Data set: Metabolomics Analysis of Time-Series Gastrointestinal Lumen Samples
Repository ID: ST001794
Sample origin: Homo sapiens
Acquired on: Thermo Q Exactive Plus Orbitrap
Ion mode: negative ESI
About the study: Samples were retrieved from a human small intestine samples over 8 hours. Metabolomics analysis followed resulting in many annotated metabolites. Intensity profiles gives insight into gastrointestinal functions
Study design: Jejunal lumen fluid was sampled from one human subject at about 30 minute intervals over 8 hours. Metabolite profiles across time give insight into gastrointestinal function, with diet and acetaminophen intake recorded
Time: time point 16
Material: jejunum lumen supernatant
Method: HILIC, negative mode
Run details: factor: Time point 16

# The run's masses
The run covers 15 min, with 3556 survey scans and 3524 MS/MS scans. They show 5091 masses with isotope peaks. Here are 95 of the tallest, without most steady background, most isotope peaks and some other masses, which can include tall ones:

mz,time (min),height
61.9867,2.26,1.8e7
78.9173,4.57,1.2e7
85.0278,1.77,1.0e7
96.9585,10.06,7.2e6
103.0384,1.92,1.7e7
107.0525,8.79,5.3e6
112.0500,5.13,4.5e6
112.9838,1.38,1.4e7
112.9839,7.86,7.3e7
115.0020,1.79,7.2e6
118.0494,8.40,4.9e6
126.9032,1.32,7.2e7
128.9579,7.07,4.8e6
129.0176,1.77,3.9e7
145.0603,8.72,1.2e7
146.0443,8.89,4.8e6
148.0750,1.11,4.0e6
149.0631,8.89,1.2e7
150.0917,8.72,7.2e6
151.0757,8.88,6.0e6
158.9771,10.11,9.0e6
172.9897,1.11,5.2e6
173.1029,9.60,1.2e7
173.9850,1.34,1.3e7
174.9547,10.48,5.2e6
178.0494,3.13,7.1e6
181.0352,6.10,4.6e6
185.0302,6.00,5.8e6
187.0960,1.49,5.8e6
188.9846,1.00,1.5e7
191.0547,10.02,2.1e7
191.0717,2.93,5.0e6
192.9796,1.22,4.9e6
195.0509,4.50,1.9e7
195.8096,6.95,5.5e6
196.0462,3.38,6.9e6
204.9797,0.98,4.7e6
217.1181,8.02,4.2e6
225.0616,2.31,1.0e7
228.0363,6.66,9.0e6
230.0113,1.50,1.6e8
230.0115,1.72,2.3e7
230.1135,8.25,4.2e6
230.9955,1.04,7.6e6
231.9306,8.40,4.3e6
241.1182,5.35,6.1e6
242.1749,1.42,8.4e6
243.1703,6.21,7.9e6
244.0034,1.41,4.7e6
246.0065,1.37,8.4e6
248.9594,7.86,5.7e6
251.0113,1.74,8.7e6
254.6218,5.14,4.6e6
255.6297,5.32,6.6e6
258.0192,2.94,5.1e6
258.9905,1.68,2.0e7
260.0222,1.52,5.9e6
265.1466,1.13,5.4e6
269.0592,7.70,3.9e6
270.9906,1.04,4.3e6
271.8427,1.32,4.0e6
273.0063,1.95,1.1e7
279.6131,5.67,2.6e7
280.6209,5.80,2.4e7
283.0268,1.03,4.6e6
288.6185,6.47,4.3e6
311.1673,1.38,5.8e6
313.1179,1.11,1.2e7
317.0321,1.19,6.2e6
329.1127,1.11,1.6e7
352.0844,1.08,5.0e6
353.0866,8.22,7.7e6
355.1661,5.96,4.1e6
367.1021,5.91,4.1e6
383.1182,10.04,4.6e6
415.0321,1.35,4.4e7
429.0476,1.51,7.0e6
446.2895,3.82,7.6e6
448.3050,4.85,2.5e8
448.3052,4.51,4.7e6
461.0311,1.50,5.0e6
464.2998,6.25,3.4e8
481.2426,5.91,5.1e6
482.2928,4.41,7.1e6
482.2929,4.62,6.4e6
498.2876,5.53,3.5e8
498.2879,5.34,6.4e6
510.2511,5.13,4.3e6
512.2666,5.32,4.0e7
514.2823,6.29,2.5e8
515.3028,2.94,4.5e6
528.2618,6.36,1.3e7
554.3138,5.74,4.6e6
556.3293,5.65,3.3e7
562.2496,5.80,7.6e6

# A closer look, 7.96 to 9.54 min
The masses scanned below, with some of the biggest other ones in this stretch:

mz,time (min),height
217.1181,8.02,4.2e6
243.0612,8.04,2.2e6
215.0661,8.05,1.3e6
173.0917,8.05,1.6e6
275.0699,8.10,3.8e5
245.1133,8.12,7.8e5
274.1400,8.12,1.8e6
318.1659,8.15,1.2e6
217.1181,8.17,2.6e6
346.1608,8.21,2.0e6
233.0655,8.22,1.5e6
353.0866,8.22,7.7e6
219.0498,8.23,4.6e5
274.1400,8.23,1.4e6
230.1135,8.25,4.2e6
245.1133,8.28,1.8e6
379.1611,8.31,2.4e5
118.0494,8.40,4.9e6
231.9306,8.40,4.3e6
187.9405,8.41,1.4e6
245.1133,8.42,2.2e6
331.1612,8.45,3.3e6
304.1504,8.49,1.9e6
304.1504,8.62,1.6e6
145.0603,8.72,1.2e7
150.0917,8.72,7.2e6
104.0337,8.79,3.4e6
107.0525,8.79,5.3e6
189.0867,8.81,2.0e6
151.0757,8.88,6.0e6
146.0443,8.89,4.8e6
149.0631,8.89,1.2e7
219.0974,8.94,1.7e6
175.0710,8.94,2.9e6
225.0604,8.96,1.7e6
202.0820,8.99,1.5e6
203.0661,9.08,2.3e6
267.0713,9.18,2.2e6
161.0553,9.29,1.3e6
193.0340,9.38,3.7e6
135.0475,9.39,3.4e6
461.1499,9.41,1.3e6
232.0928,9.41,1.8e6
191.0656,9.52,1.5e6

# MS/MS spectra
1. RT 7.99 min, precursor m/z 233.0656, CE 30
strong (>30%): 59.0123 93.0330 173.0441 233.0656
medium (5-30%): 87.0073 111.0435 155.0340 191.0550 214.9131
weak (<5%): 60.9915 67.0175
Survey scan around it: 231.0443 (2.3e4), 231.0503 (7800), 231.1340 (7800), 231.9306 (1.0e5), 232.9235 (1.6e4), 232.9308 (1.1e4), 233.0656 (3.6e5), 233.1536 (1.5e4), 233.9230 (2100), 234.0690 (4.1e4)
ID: Composition C9H13O7-; not identified further. (p = 1.00).
Fragment ions:
59.0123: C2H3O2-
60.9915: CHO3-
67.0175: C4H3O-
87.0073: C3H3O3-
93.0330: C6H5O-
111.0435: C6H7O2-
155.0340: C7H7O4- loss of C2H6O3
173.0441: C7H9O5- loss of C2H4O2
191.0550: C7H11O6- loss of C2H2O
233.0656: C9H13O7- precursor

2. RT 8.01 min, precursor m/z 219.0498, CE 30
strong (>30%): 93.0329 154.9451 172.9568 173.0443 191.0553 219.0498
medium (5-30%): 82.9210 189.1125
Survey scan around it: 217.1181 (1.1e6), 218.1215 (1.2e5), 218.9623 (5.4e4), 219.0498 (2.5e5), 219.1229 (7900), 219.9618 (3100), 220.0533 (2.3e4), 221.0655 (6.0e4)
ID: Composition C8H11O7-; not identified further. (p = 1.00).
Fragment ions:
93.0329: C6H5O-
173.0443: C7H9O5- loss of CH2O2
191.0553: C7H11O6- loss of CO
219.0498: C8H11O7- precursor

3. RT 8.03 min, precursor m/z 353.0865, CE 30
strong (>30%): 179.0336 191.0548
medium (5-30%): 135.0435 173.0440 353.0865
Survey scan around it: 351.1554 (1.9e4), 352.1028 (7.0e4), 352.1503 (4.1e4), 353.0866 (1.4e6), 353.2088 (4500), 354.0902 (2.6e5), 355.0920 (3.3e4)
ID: [M-H]- of Chlorogenic Acid (C16H18O9); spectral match. C(=Cc1ccc(O)c(O)c1)C(=O)OC1CC(O)(C(=O)O)CC(O)C1O Could also be Cryptochlorogenic acid (O=C(C=Cc1ccc(O)c(O)c1)OC1C(O)CC(O)(C(=O)O)CC1O).
Fragment ions:
135.0435: C8H7O2-
173.0440: C7H9O5-
179.0336: C9H7O4-
191.0548: C7H11O6-
353.0865: C16H17O9- precursor

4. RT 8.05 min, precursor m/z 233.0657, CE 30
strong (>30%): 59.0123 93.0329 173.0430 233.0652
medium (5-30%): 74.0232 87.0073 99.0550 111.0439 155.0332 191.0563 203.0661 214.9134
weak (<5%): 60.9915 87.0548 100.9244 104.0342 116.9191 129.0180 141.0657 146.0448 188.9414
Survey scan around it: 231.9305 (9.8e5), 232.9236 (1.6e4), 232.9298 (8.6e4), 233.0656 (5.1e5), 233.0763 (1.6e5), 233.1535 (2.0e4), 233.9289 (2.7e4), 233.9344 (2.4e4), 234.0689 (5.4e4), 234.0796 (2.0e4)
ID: Composition C9H13O7-; not identified further. (p = 1.00).
Fragment ions:
59.0123: C2H3O2-
87.0073: C3H3O3-
93.0329: C6H5O-
111.0439: C6H7O2-
155.0332: C7H7O4- loss of C2H6O3
173.0430: C7H9O5- loss of C2H4O2
233.0652: C9H13O7- precursor

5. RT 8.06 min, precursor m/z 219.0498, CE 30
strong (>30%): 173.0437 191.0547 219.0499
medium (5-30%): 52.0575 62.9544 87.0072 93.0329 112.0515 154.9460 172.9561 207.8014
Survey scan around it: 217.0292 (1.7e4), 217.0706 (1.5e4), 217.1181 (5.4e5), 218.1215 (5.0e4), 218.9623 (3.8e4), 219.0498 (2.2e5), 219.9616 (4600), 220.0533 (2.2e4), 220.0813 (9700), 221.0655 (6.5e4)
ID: Composition C8H11O7-; not identified further. (p = 1.00).
Fragment ions:
87.0072: C3H3O3-
93.0329: C6H5O-
173.0437: C7H9O5- loss of CH2O2
191.0547: C7H11O6- loss of CO
219.0499: C8H11O7- precursor

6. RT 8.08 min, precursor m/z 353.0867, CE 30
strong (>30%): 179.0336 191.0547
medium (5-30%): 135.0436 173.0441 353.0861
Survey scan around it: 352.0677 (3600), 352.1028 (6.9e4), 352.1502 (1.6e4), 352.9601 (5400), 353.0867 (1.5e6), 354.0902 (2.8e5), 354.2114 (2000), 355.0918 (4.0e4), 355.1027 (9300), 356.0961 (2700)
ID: [M-H]-, C16H18O9, O=C(C=Cc1ccc(O)c(O)c1)OC1CC(O)(C(=O)O)CC(O)C1O, Chlorogenic Acid [level 2].
Fragment ions:
135.0436: C8H7O2-
173.0441: C7H9O5-
179.0336: C9H7O4- caffeate
191.0547: C7H11O6- quinate
353.0861: C16H17O9- precursor

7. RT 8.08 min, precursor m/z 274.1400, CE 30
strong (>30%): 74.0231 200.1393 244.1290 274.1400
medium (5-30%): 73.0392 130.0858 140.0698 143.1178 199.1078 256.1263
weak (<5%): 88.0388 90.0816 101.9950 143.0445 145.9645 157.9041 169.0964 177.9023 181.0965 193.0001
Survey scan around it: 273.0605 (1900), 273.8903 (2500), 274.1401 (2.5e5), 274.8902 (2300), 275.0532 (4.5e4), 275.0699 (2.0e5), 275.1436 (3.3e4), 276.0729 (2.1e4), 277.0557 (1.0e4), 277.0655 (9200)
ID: Composition C11H20N3O5-; not identified further. (p = 1.00).
Fragment ions:
73.0392: C2H5N2O-
74.0231: C2H4NO2-
88.0388: C3H6NO2-
130.0858: C6H12NO2-
140.0698: C7H10NO2-
143.0445: C5H7N2O3-
143.1178: C7H15N2O-
169.0964: C8H13N2O2-
181.0965: C9H13N2O2- loss of C2H7NO3
199.1078: C9H15N2O3- loss of C2H5NO2
200.1393: C9H18N3O2- loss of C2H2O3
244.1290: C10H18N3O4- loss of CH2O
256.1263: C11H18N3O4- loss of H2O
274.1400: C11H20N3O5- precursor

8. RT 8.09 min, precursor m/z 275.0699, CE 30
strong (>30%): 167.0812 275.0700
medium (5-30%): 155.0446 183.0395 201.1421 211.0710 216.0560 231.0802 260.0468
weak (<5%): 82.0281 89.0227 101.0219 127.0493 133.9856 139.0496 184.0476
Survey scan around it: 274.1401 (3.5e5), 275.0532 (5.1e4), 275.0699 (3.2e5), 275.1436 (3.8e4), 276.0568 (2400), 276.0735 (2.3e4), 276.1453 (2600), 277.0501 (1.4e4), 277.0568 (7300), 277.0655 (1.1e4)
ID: Likely formula C10H16N2O5S ([M-H]-, ion C10H15N2O5S-). (p = 0.95).
Candidates for C10H16N2O5S [M-H]-, with the chance of each:
0.13 CS(=O)CCC(NC(=O)C1CCC(=O)N1)C(=O)O (in silico)
0.87 something else
Fragment ions:
127.0493: C5H7N2O2-
155.0446: C6H7N2O3-
167.0812: C8H11N2O2-
183.0395: C7H7N2O4- loss of C3H8OS
211.0710: C9H11N2O4- loss of CH4OS
216.0560: C8H12N2O3S-•
231.0802: C9H15N2O3S- loss of CO2
275.0700: C10H15N2O5S- precursor

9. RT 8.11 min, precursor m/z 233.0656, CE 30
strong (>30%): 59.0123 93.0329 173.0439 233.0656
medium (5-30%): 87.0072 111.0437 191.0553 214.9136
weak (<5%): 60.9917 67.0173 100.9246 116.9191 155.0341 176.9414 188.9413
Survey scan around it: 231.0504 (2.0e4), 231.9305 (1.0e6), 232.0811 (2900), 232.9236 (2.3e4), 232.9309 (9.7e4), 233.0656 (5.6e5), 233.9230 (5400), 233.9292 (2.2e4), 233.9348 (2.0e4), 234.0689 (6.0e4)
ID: Composition C9H13O7-; not identified further. (p = 1.00). Class: Organooxygen compounds.
Fragment ions:
59.0123: C2H3O2-
60.9917: CHO3-
87.0072: C3H3O3-
93.0329: C6H5O-
111.0437: C6H7O2-
173.0439: C7H9O5- loss of C2H4O2
191.0553: C7H11O6- loss of C2H2O
233.0656: C9H13O7- precursor

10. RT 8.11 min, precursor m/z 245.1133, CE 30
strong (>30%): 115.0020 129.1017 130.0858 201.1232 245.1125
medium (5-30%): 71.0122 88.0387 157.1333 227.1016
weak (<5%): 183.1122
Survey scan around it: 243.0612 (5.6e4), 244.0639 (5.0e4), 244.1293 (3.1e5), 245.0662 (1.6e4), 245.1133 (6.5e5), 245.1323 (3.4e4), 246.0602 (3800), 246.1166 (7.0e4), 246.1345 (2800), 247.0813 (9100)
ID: Composition C10H17N2O5-; not identified further. (p = 1.00).
Fragment ions:
71.0122: C3H3O2-
88.0387: C3H6NO2-
115.0020: C4H3O4-
129.1017: C6H13N2O-
130.0858: C6H12NO2-
157.1333: C8H17N2O- loss of C2O4
183.1122: C9H15N2O2- loss of CH2O3
201.1232: C9H17N2O3- loss of CO2
227.1016: C10H15N2O4- loss of H2O
245.1125: C10H17N2O5- precursor

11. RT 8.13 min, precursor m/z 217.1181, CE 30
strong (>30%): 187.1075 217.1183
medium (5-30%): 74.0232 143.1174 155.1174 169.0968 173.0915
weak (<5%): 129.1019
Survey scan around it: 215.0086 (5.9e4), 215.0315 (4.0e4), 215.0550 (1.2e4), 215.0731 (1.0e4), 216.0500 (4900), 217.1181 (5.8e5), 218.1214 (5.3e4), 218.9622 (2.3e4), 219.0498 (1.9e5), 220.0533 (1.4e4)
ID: Likely formula C9H18N2O4 ([M-H]-, ion C9H17N2O4-). (p = 1.00).
Candidates for C9H18N2O4 [M-H]-, with the chance of each:
0.16 Leu-Ser, CC(C)CC(N)C(=O)NC(CO)C(=O)O
0.11 isoleucylserine, CCC(C)C(N)C(=O)NC(CO)C(=O)O
0.73 something else
Fragment ions:
74.0232: C2H4NO2-
129.1019: C6H13N2O- loss of C3H4O3
143.1174: C7H15N2O- loss of C2H2O3
155.1174: C8H15N2O- loss of CH2O3
169.0968: C8H13N2O2- loss of CH4O2
173.0915: C7H13N2O3- loss of C2H4O
187.1075: C8H15N2O3- loss of CH2O
217.1183: C9H17N2O4- precursor

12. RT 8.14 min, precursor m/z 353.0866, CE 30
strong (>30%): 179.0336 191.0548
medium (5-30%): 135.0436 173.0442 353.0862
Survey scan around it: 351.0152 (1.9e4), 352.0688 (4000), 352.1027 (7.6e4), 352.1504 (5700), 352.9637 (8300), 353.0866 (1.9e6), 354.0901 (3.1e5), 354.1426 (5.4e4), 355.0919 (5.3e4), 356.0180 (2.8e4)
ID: C16H18O9, seen as [M-H]-. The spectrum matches Chlorogenic Acid, O=C(C=Cc1ccc(O)c(O)c1)OC1CC(O)(C(=O)O)CC(O)C1O (MSI level 2). Could also be Cryptochlorogenic acid (O=C(C=Cc1ccc(O)c(O)c1)OC1C(O)CC(O)(C(=O)O)CC1O).
Fragment ions:
135.0436: C8H7O2-
173.0442: C7H9O5-
179.0336: C9H7O4-
191.0548: C7H11O6-
353.0862: C16H17O9- precursor

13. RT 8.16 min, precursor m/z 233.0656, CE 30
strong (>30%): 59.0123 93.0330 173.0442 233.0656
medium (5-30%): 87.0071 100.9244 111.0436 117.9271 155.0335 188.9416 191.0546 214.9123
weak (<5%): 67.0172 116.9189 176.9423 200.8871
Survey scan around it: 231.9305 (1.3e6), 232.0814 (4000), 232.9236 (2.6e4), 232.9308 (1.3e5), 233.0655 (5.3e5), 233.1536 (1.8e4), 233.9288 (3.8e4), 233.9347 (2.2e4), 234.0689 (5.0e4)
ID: Composition C9H13O7-; not identified further. (p = 1.00).
Fragment ions:
59.0123: C2H3O2-
87.0071: C3H3O3-
93.0330: C6H5O-
111.0436: C6H7O2-
155.0335: C7H7O4- loss of C2H6O3
173.0442: C7H9O5- loss of C2H4O2
191.0546: C7H11O6- loss of C2H2O
233.0656: C9H13O7- precursor

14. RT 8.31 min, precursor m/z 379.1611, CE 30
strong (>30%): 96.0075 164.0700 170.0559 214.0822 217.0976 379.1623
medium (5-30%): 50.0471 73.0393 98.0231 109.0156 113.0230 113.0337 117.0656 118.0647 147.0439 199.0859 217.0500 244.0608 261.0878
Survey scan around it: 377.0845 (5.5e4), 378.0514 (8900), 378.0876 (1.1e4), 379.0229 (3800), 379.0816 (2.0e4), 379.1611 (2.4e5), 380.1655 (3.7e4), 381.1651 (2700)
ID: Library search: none. Tentative formulas, best first: C17H23N4O6-, score 0.49. Low-mass fragments fit 118.0647 C8H8N-, 113.0337 C4H5N2O2-, 113.0230 C5H5O3-, 73.0393 C2H5N2O-.

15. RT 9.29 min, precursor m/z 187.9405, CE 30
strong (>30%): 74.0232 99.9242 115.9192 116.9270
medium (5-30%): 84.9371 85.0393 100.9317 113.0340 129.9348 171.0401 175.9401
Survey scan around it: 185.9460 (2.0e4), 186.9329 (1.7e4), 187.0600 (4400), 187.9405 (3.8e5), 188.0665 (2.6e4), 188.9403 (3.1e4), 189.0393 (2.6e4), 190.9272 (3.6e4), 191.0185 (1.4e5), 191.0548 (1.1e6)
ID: Reads as inorganic or metal-containing ion. (p = 0.80)

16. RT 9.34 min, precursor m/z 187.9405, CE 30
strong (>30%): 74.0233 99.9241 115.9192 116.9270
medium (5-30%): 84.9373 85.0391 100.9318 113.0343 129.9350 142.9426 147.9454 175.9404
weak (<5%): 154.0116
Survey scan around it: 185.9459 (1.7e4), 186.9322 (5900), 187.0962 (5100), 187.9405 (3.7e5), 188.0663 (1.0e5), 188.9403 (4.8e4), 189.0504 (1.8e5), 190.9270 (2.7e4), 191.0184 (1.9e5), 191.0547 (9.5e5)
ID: Reads as inorganic or metal-containing ion. (p = 0.80)

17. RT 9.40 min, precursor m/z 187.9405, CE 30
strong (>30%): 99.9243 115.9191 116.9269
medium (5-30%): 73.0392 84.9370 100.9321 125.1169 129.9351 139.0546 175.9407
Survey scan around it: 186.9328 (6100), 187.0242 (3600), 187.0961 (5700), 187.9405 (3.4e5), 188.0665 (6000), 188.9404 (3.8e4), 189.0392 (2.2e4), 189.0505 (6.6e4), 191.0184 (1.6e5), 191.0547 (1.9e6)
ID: Reads as inorganic or metal-containing ion. (p = 0.80)

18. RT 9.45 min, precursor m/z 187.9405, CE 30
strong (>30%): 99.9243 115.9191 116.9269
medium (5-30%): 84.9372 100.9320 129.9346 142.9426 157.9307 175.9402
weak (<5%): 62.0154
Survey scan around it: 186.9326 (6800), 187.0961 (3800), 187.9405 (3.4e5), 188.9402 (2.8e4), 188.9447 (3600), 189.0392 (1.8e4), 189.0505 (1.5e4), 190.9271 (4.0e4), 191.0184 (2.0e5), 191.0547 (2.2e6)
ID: Reads as inorganic or metal-containing ion. (p = 0.80)

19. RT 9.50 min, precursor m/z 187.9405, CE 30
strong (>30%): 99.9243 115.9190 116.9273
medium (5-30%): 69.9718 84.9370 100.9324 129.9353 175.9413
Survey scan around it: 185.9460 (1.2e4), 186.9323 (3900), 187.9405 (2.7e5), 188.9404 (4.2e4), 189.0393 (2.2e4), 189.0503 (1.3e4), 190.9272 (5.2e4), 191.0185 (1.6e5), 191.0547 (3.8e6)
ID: Reads as inorganic or metal-containing ion. (p = 0.80)

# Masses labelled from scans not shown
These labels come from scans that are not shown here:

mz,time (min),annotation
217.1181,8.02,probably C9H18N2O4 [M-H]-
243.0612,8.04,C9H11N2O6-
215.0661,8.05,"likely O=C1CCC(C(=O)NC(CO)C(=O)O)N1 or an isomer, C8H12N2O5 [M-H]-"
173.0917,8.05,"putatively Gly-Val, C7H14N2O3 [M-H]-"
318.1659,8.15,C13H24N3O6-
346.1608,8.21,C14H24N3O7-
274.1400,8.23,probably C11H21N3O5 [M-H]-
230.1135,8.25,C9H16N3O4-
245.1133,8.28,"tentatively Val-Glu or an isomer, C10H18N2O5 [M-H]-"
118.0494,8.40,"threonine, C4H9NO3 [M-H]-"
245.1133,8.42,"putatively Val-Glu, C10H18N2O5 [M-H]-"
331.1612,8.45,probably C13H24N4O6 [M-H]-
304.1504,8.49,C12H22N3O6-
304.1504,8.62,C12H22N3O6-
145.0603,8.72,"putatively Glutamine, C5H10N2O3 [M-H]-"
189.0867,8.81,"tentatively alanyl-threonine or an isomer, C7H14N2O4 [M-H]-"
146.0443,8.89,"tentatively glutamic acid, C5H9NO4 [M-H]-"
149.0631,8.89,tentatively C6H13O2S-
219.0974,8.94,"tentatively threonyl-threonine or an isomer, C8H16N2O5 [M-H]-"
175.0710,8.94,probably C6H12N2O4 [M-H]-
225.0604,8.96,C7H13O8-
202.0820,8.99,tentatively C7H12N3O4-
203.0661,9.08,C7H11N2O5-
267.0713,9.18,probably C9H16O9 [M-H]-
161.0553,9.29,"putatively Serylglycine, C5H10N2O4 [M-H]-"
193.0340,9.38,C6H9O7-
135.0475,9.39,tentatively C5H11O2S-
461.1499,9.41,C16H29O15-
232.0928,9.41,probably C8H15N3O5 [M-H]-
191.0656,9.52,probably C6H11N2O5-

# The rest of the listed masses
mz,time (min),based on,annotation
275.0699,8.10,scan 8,probably C10H16N2O5S [M-H]-
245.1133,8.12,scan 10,C10H17N2O5-
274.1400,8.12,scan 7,C11H20N3O5-
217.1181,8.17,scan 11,probably C9H18N2O4 [M-H]-
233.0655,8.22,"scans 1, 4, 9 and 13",C9H13O7-
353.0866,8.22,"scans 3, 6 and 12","putatively Chlorogenic Acid or an isomer, C16H18O9 [M-H]-"
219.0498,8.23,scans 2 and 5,C8H11O7-
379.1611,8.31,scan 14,unknown
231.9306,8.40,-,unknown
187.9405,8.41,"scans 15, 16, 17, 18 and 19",probably an inorganic or metal-containing ion
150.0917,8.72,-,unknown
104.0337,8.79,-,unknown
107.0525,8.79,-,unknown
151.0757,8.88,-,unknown